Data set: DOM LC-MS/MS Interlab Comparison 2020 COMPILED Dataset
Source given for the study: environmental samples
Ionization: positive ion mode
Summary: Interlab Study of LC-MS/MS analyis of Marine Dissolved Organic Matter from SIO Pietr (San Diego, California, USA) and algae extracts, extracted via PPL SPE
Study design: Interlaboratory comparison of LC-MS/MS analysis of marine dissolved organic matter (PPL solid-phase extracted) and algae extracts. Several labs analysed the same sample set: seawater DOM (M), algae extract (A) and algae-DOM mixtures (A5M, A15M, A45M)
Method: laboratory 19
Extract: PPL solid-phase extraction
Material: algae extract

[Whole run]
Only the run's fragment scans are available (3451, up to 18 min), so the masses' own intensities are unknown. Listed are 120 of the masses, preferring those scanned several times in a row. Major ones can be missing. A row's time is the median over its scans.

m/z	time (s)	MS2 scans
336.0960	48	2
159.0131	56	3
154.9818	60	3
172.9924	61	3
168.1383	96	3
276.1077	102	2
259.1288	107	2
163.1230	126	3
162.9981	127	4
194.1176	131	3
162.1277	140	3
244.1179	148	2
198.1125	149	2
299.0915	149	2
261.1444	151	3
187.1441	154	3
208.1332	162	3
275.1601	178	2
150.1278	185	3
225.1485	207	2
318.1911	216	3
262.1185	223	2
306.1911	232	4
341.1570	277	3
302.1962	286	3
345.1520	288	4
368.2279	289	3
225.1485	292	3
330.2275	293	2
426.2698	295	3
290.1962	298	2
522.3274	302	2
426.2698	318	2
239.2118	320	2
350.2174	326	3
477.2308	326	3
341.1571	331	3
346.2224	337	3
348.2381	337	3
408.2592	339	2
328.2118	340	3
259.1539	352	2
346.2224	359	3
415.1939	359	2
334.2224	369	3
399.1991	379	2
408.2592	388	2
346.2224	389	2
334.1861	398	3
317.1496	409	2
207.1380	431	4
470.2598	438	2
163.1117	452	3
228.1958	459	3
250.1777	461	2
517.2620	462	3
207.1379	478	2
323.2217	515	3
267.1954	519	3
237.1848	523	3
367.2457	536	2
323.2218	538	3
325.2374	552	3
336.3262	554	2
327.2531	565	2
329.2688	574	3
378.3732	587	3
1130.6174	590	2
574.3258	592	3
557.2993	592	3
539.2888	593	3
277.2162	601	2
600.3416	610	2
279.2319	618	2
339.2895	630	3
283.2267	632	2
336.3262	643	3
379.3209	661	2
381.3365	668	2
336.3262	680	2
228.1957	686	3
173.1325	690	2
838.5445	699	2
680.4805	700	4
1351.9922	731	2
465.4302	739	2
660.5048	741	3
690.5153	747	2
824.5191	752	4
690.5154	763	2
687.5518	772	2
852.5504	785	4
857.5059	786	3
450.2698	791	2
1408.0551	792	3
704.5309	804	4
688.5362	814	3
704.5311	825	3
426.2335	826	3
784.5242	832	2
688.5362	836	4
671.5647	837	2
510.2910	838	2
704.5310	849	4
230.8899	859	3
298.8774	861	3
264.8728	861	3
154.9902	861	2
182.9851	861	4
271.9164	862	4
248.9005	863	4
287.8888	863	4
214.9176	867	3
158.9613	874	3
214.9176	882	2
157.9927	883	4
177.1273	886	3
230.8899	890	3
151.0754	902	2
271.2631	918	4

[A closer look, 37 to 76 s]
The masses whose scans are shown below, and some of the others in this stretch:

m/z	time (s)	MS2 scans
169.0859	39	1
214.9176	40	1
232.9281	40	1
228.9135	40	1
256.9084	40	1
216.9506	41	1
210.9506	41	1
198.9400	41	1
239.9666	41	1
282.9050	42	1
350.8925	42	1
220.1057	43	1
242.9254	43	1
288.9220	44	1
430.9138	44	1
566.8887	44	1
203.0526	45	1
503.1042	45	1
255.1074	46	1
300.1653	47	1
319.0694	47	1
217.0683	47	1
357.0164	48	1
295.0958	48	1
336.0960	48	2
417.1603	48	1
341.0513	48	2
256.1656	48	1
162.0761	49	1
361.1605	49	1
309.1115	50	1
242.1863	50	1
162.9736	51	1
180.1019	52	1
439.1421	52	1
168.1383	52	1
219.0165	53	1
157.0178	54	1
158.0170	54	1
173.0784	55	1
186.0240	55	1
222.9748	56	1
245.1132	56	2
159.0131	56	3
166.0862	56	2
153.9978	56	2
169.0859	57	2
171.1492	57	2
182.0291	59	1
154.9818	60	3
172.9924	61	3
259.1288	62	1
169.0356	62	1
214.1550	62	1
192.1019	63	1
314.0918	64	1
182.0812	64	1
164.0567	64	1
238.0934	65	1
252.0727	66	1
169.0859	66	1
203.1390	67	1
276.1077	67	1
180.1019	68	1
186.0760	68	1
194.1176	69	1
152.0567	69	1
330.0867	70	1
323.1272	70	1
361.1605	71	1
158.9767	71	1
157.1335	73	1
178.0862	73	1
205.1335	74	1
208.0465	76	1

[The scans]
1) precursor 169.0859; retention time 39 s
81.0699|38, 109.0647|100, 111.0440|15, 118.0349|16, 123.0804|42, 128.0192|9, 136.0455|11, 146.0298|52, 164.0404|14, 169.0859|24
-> C9H13O3+; most likely C9H12O3 as [M+H]+. No structure assigned.
Ranked candidates for C9H12O3 [M+H]+:
3,5-dimethyl-5-(2-oxopropyl)furan-2-one, CC(=O)CC1(C)C=C(C)C(=O)O1 19%
3-methyl-2-(3-oxobutyl)-2H-furan-5-one, CC(=O)CCC1OC(=O)C=C1C 8%
CC(=O)CCC1=C(C)COC1=O (in silico) 7%
CC(=O)CC1OC(=O)C(C)=C1C (in silico) 3%
other 63%
Peak formulas, by exact mass:
81.0699: C6H9+ loss of C3H4O3
109.0647: C7H9O+ loss of C2H4O2
111.0440: C6H7O2+ loss of C3H6O
169.0859: C9H13O3+ precursor

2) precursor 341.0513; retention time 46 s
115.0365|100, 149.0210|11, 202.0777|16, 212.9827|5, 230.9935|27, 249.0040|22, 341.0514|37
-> [M+Na]+ of C9H18O10S; a weak lead is O=S(=O)(O)CC1OC(OCC(O)CO)C(O)C(O)C1O or something close to it.
Peak formulas, by exact mass:
115.0365: C3H8NaO3+
249.0040: C6H10NaO7S+ loss of C3H8O3
341.0514: C9H18NaO10S+ precursor

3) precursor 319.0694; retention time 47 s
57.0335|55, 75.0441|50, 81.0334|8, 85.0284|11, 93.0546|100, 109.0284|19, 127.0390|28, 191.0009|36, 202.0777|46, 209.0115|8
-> Elutes with scan 2, and together they fit one molecule, C9H18O10S, as [M+Na]+ there and [M+H]+ here. [M+H]+ of C9H18O10S; a weak lead is O=S(=O)(O)CC1OC(OCC(O)CO)C(O)C(O)C1O or something close to it.
Ranked candidates for C9H18O10S [M+H]+:
O=S(=O)(O)CC1OC(OCC(O)CO)C(O)C(O)C1O 41%
O=S(=O)(O)CC1OC(OC(CO)CO)C(O)C(O)C1O 12%
other 47%
Peak formulas, by exact mass:
57.0335: C3H5O+
75.0441: C3H7O2+
81.0334: C5H5O+
85.0284: C4H5O2+
93.0546: C3H9O3+
109.0284: C6H5O2+
127.0390: C6H7O3+
191.0009: C6H7O5S+
209.0115: C6H9O6S+

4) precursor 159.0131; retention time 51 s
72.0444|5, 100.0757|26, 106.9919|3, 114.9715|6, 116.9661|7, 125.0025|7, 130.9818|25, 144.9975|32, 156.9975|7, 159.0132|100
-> Likely inorganic or metal-containing ion. A better scan would help confirm this.

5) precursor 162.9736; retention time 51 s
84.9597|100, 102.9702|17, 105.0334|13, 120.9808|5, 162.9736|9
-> Likely inorganic or metal-containing ion.

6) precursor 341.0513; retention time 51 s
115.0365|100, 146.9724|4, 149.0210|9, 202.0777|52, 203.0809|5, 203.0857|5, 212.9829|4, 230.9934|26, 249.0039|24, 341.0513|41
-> [M+Na]+ of C9H18O10S; a weak lead is O=S(=O)(O)CC1OC(OCC(O)CO)C(O)C(O)C1O or something close to it. Likely class: Glycerolipids.
Peak formulas, by exact mass:
115.0365: C3H8NaO3+
146.9724: C2H4NaO4S+
249.0039: C6H10NaO7S+ loss of C3H8O3
341.0513: C9H18NaO10S+ precursor

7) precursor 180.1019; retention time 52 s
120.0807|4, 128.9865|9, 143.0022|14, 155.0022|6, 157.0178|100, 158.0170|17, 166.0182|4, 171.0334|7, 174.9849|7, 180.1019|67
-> Best ion formula, uncertain: C10H14NO2+. Much of the strong signal is not assigned to this ion.

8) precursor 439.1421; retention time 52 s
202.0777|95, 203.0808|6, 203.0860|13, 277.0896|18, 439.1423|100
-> Ion formula C15H28NaO13+; adduct and structure open. A better scan would help confirm this.

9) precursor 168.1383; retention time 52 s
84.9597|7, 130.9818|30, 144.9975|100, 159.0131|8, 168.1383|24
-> Best ion formula, uncertain: C10H18NO+. A better scan would help confirm this. Much of the strong signal is not assigned to this ion.

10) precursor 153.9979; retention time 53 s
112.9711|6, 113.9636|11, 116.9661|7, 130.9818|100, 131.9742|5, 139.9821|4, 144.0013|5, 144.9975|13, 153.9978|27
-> Likely inorganic or metal-containing ion.

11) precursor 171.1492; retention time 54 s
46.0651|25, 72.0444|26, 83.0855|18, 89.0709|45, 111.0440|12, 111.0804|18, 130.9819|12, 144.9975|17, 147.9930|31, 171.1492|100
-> C9H19N2O+; most likely C9H18N2O as [M+H]+. No structure assigned.
Peak formulas, by exact mass:
46.0651: C2H8N+
72.0444: C3H6NO+ loss of C6H13N
83.0855: C6H11+ loss of C3H8N2O
89.0709: C3H9N2O+ loss of C6H10
111.0804: C7H11O+ loss of C2H8N2
171.1492: C9H19N2O+ precursor

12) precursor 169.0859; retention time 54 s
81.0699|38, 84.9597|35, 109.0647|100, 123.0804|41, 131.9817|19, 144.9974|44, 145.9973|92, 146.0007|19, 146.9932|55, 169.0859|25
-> Ion formula C9H13O3+; adduct and structure open. Much of the strong signal is not assigned to this ion.

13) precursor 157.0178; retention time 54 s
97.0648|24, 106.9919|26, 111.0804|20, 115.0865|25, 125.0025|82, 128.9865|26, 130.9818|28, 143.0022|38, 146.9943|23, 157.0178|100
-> Neutral losses: C2H4 to 128.9865.

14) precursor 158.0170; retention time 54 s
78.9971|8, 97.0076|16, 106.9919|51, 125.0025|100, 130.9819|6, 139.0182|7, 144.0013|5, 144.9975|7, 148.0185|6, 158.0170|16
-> Probably not a sample metabolite as such: calcium adduct ion, CaC6H11Cl+.

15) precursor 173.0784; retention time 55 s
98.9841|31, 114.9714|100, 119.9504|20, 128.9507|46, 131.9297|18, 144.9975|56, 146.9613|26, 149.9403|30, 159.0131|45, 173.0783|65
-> Best ion formula, uncertain: C6H14NaO4+. A better scan would help confirm this. Much of the strong signal is not assigned to this ion.

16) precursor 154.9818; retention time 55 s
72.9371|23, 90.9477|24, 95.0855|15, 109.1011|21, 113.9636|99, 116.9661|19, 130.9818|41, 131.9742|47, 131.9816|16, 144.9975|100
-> Probably not a sample metabolite as such: chromium adduct ion, CrC7H5N+.

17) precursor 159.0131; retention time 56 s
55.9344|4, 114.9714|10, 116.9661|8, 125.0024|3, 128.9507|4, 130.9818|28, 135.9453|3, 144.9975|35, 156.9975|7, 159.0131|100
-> Likely inorganic or metal-containing ion.

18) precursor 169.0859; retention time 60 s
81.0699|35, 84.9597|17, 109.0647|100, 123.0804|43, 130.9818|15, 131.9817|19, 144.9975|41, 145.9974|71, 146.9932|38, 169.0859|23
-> C9H13O3+; most likely C9H12O3 as [M+H]+. No structure assigned. Much of the strong signal is not assigned to this ion.

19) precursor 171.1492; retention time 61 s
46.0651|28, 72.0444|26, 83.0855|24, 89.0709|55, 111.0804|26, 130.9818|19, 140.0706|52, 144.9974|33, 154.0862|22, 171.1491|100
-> Best ion formula, uncertain: C9H19N2O+.
Peak formulas, by exact mass:
46.0651: C2H8N+
72.0444: C3H6NO+ loss of C6H13N
83.0855: C6H11+ loss of C3H8N2O
89.0709: C3H9N2O+ loss of C6H10
111.0804: C7H11O+ loss of C2H8N2
171.1491: C9H19N2O+ precursor

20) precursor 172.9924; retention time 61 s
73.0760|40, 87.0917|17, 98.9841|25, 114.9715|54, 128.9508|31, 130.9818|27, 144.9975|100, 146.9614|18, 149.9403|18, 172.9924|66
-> Likely inorganic or metal-containing ion. A better scan would help confirm this.

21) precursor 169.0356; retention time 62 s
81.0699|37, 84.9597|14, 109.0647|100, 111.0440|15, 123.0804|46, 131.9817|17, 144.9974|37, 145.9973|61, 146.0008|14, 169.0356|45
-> Best ion formula, uncertain: C5H5N4O3+. The call may need more than this one scan. Much of the strong signal is not assigned to this ion.

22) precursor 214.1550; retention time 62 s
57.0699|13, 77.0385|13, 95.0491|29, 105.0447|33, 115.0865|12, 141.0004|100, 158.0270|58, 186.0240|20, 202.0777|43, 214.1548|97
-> Best ion formula, uncertain: C10H20N3O2+. The call may need more than this one scan. Much of the strong signal is not assigned to this ion.

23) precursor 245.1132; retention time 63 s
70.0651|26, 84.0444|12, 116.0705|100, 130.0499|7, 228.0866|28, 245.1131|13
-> [M+H]+ of C10H16N2O5; best candidate, uncertain: gamma-Glutamylproline, NC(CCC(=O)N1CCCC1C(=O)O)C(=O)O.
Ranked candidates for C10H16N2O5 [M+H]+:
gamma-Glutamylproline, NC(CCC(=O)N1CCCC1C(=O)O)C(=O)O 62%
Glu-Pro, NC(CCC(=O)O)C(=O)N1CCCC1C(=O)O 4%
other 34%
Peak formulas, by exact mass:
70.0651: C4H8N+
84.0444: C4H6NO+
116.0705: C5H10NO2+
130.0499: C5H8NO3+
228.0866: C10H14NO5+ loss of NH3
245.1131: C10H17N2O5+ precursor

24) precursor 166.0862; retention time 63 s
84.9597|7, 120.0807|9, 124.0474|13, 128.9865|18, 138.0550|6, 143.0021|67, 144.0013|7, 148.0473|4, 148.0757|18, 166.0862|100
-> Best ion formula, uncertain: C9H12NO2+.

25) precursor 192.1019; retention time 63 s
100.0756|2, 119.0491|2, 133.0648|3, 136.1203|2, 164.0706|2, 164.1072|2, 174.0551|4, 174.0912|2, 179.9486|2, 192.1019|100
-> Best ion formula, uncertain: C11H14NO2+.

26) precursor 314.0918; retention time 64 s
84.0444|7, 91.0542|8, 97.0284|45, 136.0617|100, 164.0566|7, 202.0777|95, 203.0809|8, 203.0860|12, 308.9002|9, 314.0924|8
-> C11H16N5O4S+; most likely C11H15N5O4S as [M+H]+. No structure assigned. A better scan would help confirm this.
Ranked candidates for C11H15N5O4S [M+H]+:
5'-Deoxy-5'-(methylsulfinyl)adenosine, C[S+]([O-])CC1OC(n2cnc3c(N)ncnc32)C(O)C1O 12%
other 88%
Peak formulas, by exact mass:
84.0444: C4H6NO+
91.0542: C7H7+
97.0284: C5H5O2+
136.0617: C5H6N5+
164.0566: C6H6N5O+
314.0924: C11H16N5O4S+ precursor

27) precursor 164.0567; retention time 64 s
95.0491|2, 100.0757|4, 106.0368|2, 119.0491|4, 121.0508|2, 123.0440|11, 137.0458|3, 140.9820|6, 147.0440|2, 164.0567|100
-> Best ion formula, uncertain: C6H6N5O+. The call may need more than this one scan.

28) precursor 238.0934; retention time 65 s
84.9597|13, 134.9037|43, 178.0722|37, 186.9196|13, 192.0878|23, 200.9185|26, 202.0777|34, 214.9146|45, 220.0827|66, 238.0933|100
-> Ion formula C9H12N5O3+; adduct and structure open. A better scan would help confirm this.

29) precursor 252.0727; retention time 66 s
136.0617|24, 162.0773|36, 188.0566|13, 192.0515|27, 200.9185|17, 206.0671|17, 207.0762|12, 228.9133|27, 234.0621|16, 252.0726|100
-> C9H10N5O4+; most likely C9H9N5O4 as [M+H]+. No structure assigned.
Ranked candidates for C9H9N5O4 [M+H]+:
2-(9H-purin-6-ylamino)butanedioic acid, O=C(O)CC(Nc1ncnc2[nH]cnc12)C(=O)O 26%
other 74%
Peak formulas, by exact mass:
136.0617: C5H6N5+
162.0773: C7H8N5+ loss of C2H2O4
188.0566: C8H6N5O+ loss of CH2O2 + H2O
192.0515: C7H6N5O2+ loss of C2H4O2
206.0671: C8H8N5O2+ loss of CH2O2
234.0621: C9H8N5O3+ loss of H2O
252.0726: C9H10N5O4+ precursor

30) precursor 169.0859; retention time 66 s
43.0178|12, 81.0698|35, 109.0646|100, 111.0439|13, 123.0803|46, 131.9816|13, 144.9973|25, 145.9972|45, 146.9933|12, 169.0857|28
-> C9H13O3+; most likely C9H12O3 as [M+H]+. No structure assigned.
Ranked candidates for C9H12O3 [M+H]+:
3-methyl-2-(3-oxobutyl)-2H-furan-5-one, CC(=O)CCC1OC(=O)C=C1C 27%
3,5-dimethyl-5-(2-oxopropyl)furan-2-one, CC(=O)CC1(C)C=C(C)C(=O)O1 14%
CC(=O)CCC1=C(C)COC1=O (in silico) 5%
other 54%
Peak formulas, by exact mass:
43.0178: C2H3O+
81.0698: C6H9+ loss of C3H4O3
109.0646: C7H9O+ loss of C2H4O2
111.0439: C6H7O2+ loss of C3H6O
169.0857: C9H13O3+ precursor

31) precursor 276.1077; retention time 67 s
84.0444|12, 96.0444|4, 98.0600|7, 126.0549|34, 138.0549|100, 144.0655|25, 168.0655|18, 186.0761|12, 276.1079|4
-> [M+H-H2O]+ of C11H19NO8, probably N-Acetylmuramic Acid, CC(=O)NC1C(O)OC(CO)C(O)C1OC(C)C(=O)O.
Ranked candidates:
N-Acetylmuramic Acid, CC(=O)NC1C(O)OC(CO)C(O)C1OC(C)C(=O)O as [M+H-H2O]+ 77%
CC(O)=NC1C2OCC(O2)C(O)C1OC(C)C(=O)O as [M+H]+ 13%
other 10%
Peak formulas, by exact mass:
84.0444: C4H6NO+
96.0444: C5H6NO+
98.0600: C5H8NO+
126.0549: C6H8NO2+
138.0549: C7H8NO2+
144.0655: C6H10NO3+
168.0655: C8H10NO3+
186.0761: C8H12NO4+ loss of C3H6O3
276.1079: C11H18NO7+ precursor

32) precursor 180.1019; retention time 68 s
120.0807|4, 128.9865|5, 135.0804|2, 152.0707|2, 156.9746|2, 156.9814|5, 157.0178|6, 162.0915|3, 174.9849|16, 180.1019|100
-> C10H14NO2+; most likely C10H13NO2 as [M+H]+. No structure assigned.

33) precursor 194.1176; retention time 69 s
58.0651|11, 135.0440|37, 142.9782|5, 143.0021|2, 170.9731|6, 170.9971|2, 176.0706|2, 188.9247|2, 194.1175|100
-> C11H16NO2+; most likely C11H16NO2 as [M]+. No structure assigned.
Ranked candidates for C11H16NO2 [M]+:
(4-carboxyphenyl)methyl-trimethylazanium, C[N+](C)(C)Cc1ccc(C(=O)O)cc1 51%
(3-carboxyphenyl)methyl-trimethylazanium, C[N+](C)(C)Cc1cccc(C(=O)O)c1 6%
other 43%
Peak formulas, by exact mass:
58.0651: C3H8N+
135.0440: C8H7O2+ loss of C3H9N
194.1175: C11H16NO2+ precursor

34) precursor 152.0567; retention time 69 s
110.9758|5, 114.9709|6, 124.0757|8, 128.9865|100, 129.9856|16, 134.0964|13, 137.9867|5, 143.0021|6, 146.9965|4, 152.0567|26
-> Ion formula C5H6N5O+; adduct and structure open. A better scan would help confirm this.

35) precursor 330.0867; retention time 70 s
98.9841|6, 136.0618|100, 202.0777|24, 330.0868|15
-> Candidate ion formulas, none certain: C11H16N5O5S+, score 0.35. Low-mass fragments fit 136.0618 C5H6N5+.

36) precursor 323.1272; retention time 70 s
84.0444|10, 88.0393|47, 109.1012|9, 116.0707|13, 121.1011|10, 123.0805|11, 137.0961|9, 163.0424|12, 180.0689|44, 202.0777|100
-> C12H23N2O6S+; most likely C12H22N2O6S as [M+H]+. No structure assigned. A better scan would help confirm this.
Peak formulas, by exact mass:
84.0444: C4H6NO+
88.0393: C3H6NO2+
109.1012: C8H13+
116.0707: C5H10NO2+
163.0424: C6H11O3S+
180.0689: C6H14NO3S+

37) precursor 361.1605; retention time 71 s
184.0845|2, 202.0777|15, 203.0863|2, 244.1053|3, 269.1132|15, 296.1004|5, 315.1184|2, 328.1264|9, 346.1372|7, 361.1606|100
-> Best ion formula, uncertain: C15H25N2O8+.
Peak formulas, by exact mass:
184.0845: C8H12N2O3+•
244.1053: C10H16N2O5+•
269.1132: C12H17N2O5+ loss of C3H8O3
296.1004: C13H16N2O6+•
315.1184: C13H19N2O7+ loss of C2H6O
328.1264: C14H20N2O7+•
346.1372: C14H22N2O8+•
361.1606: C15H25N2O8+ precursor

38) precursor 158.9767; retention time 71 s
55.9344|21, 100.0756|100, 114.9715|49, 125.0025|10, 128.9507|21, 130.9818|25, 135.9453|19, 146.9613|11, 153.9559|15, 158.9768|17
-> Likely inorganic or metal-containing ion.

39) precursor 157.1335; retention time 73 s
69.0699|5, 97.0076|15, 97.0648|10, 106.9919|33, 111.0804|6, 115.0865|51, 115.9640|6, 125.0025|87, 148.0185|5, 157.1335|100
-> Ion formula C8H17N2O+; adduct and structure open. A better scan would help confirm this.

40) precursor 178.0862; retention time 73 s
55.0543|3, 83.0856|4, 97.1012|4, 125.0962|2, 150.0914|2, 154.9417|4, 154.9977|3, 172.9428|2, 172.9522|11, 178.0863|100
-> Best ion formula, uncertain: C10H12NO2+.

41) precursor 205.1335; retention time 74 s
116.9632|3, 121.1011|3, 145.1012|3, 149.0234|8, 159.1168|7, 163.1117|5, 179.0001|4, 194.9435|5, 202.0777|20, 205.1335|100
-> Best ion formula, uncertain: C12H17N2O+. This ion alone may not settle the call.

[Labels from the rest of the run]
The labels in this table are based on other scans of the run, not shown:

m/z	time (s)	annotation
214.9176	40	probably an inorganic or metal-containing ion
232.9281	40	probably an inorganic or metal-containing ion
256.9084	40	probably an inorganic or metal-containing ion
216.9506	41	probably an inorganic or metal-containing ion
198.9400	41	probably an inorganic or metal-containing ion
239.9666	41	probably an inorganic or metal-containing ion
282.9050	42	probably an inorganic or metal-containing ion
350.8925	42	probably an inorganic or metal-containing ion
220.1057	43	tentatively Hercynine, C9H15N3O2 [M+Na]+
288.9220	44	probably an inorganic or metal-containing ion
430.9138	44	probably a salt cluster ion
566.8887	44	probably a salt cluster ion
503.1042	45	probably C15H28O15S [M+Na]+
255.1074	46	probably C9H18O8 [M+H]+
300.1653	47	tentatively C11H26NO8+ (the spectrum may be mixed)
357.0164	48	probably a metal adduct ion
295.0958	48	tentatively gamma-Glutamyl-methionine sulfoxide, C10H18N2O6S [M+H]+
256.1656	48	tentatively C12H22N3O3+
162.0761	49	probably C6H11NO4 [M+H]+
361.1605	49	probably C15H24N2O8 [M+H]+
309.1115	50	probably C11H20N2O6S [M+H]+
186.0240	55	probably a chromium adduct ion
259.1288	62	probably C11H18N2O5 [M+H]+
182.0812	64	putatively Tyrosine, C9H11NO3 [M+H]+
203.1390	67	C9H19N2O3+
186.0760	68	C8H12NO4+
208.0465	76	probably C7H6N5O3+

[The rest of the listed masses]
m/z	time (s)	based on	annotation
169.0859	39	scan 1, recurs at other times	probably C9H12O3 [M+H]+ (perhaps background, or a peak's tail)
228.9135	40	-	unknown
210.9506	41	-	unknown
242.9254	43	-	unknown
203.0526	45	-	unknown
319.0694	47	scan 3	tentatively O=S(=O)(O)CC1OC(OCC(O)CO)C(O)C(O)C1O or an isomer, C9H18O10S [M+H]+
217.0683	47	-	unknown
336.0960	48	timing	probably [M+NH4]+ of the molecule that gives 319.0694 (tentatively O=S(=O)(O)CC1OC(OCC(O)CO)C(O)C(O)C1O or an isomer)
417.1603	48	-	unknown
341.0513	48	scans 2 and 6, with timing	probably [M+Na]+ of the molecule that gives 319.0694 (tentatively O=S(=O)(O)CC1OC(OCC(O)CO)C(O)C(O)C1O or an isomer)
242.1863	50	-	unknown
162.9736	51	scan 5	probably an inorganic or metal-containing ion
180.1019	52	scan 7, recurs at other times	tentatively C10H14NO2+ (the spectrum may be mixed) (perhaps background, or a peak's tail)
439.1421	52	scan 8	probably C15H28NaO13+
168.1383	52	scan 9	tentatively C10H18NO+ (the spectrum may be mixed)
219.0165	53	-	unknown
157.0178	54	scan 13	unknown
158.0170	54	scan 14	probably a calcium adduct ion
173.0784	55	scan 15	tentatively C6H14NaO4+ (the spectrum may be mixed)
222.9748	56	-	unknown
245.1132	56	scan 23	tentatively gamma-Glutamylproline, C10H16N2O5 [M+H]+
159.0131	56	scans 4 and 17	probably an inorganic or metal-containing ion
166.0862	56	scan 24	tentatively C9H12NO2+
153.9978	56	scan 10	probably an inorganic or metal-containing ion
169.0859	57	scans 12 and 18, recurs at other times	probably C9H12O3 [M+H]+ (the spectrum may be mixed) (perhaps background, or a peak's tail)
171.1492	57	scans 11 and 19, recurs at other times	probably C9H18N2O [M+H]+ (perhaps background, or a peak's tail)
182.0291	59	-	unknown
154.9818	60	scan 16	probably a chromium adduct ion
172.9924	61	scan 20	probably an inorganic or metal-containing ion
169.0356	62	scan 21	tentatively C5H5N4O3+ (the spectrum may be mixed)
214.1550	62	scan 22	tentatively C10H20N3O2+ (the spectrum may be mixed)
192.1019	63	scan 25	tentatively C11H14NO2+
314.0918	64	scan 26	probably C11H15N5O4S [M+H]+
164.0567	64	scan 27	tentatively C6H6N5O+
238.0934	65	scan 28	probably C9H12N5O3+
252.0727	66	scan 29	probably C9H9N5O4 [M+H]+
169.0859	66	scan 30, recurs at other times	probably C9H12O3 [M+H]+ (perhaps background, or a peak's tail)
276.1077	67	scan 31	likely N-Acetylmuramic Acid, C11H19NO8 [M+H-H2O]+
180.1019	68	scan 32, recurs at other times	probably C10H13NO2 [M+H]+ (perhaps background, or a peak's tail)
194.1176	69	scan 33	probably C11H16NO2 [M]+
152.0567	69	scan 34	probably C5H6N5O+
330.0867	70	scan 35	unknown
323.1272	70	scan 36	probably C12H22N2O6S [M+H]+
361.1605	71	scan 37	tentatively C15H25N2O8+
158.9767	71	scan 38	probably an inorganic or metal-containing ion
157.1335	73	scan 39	probably C8H17N2O+
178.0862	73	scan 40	tentatively C10H12NO2+
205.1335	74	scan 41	tentatively C12H17N2O+

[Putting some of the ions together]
- At 47 s, 3 masses probably come from one molecule, tentatively O=S(=O)(O)CC1OC(OCC(O)CO)C(O)C(O)C1O or an isomer (C9H18O10S): 319.0694 [M+H]+, 341.0513 [M+Na]+ and 336.0960 [M+NH4]+.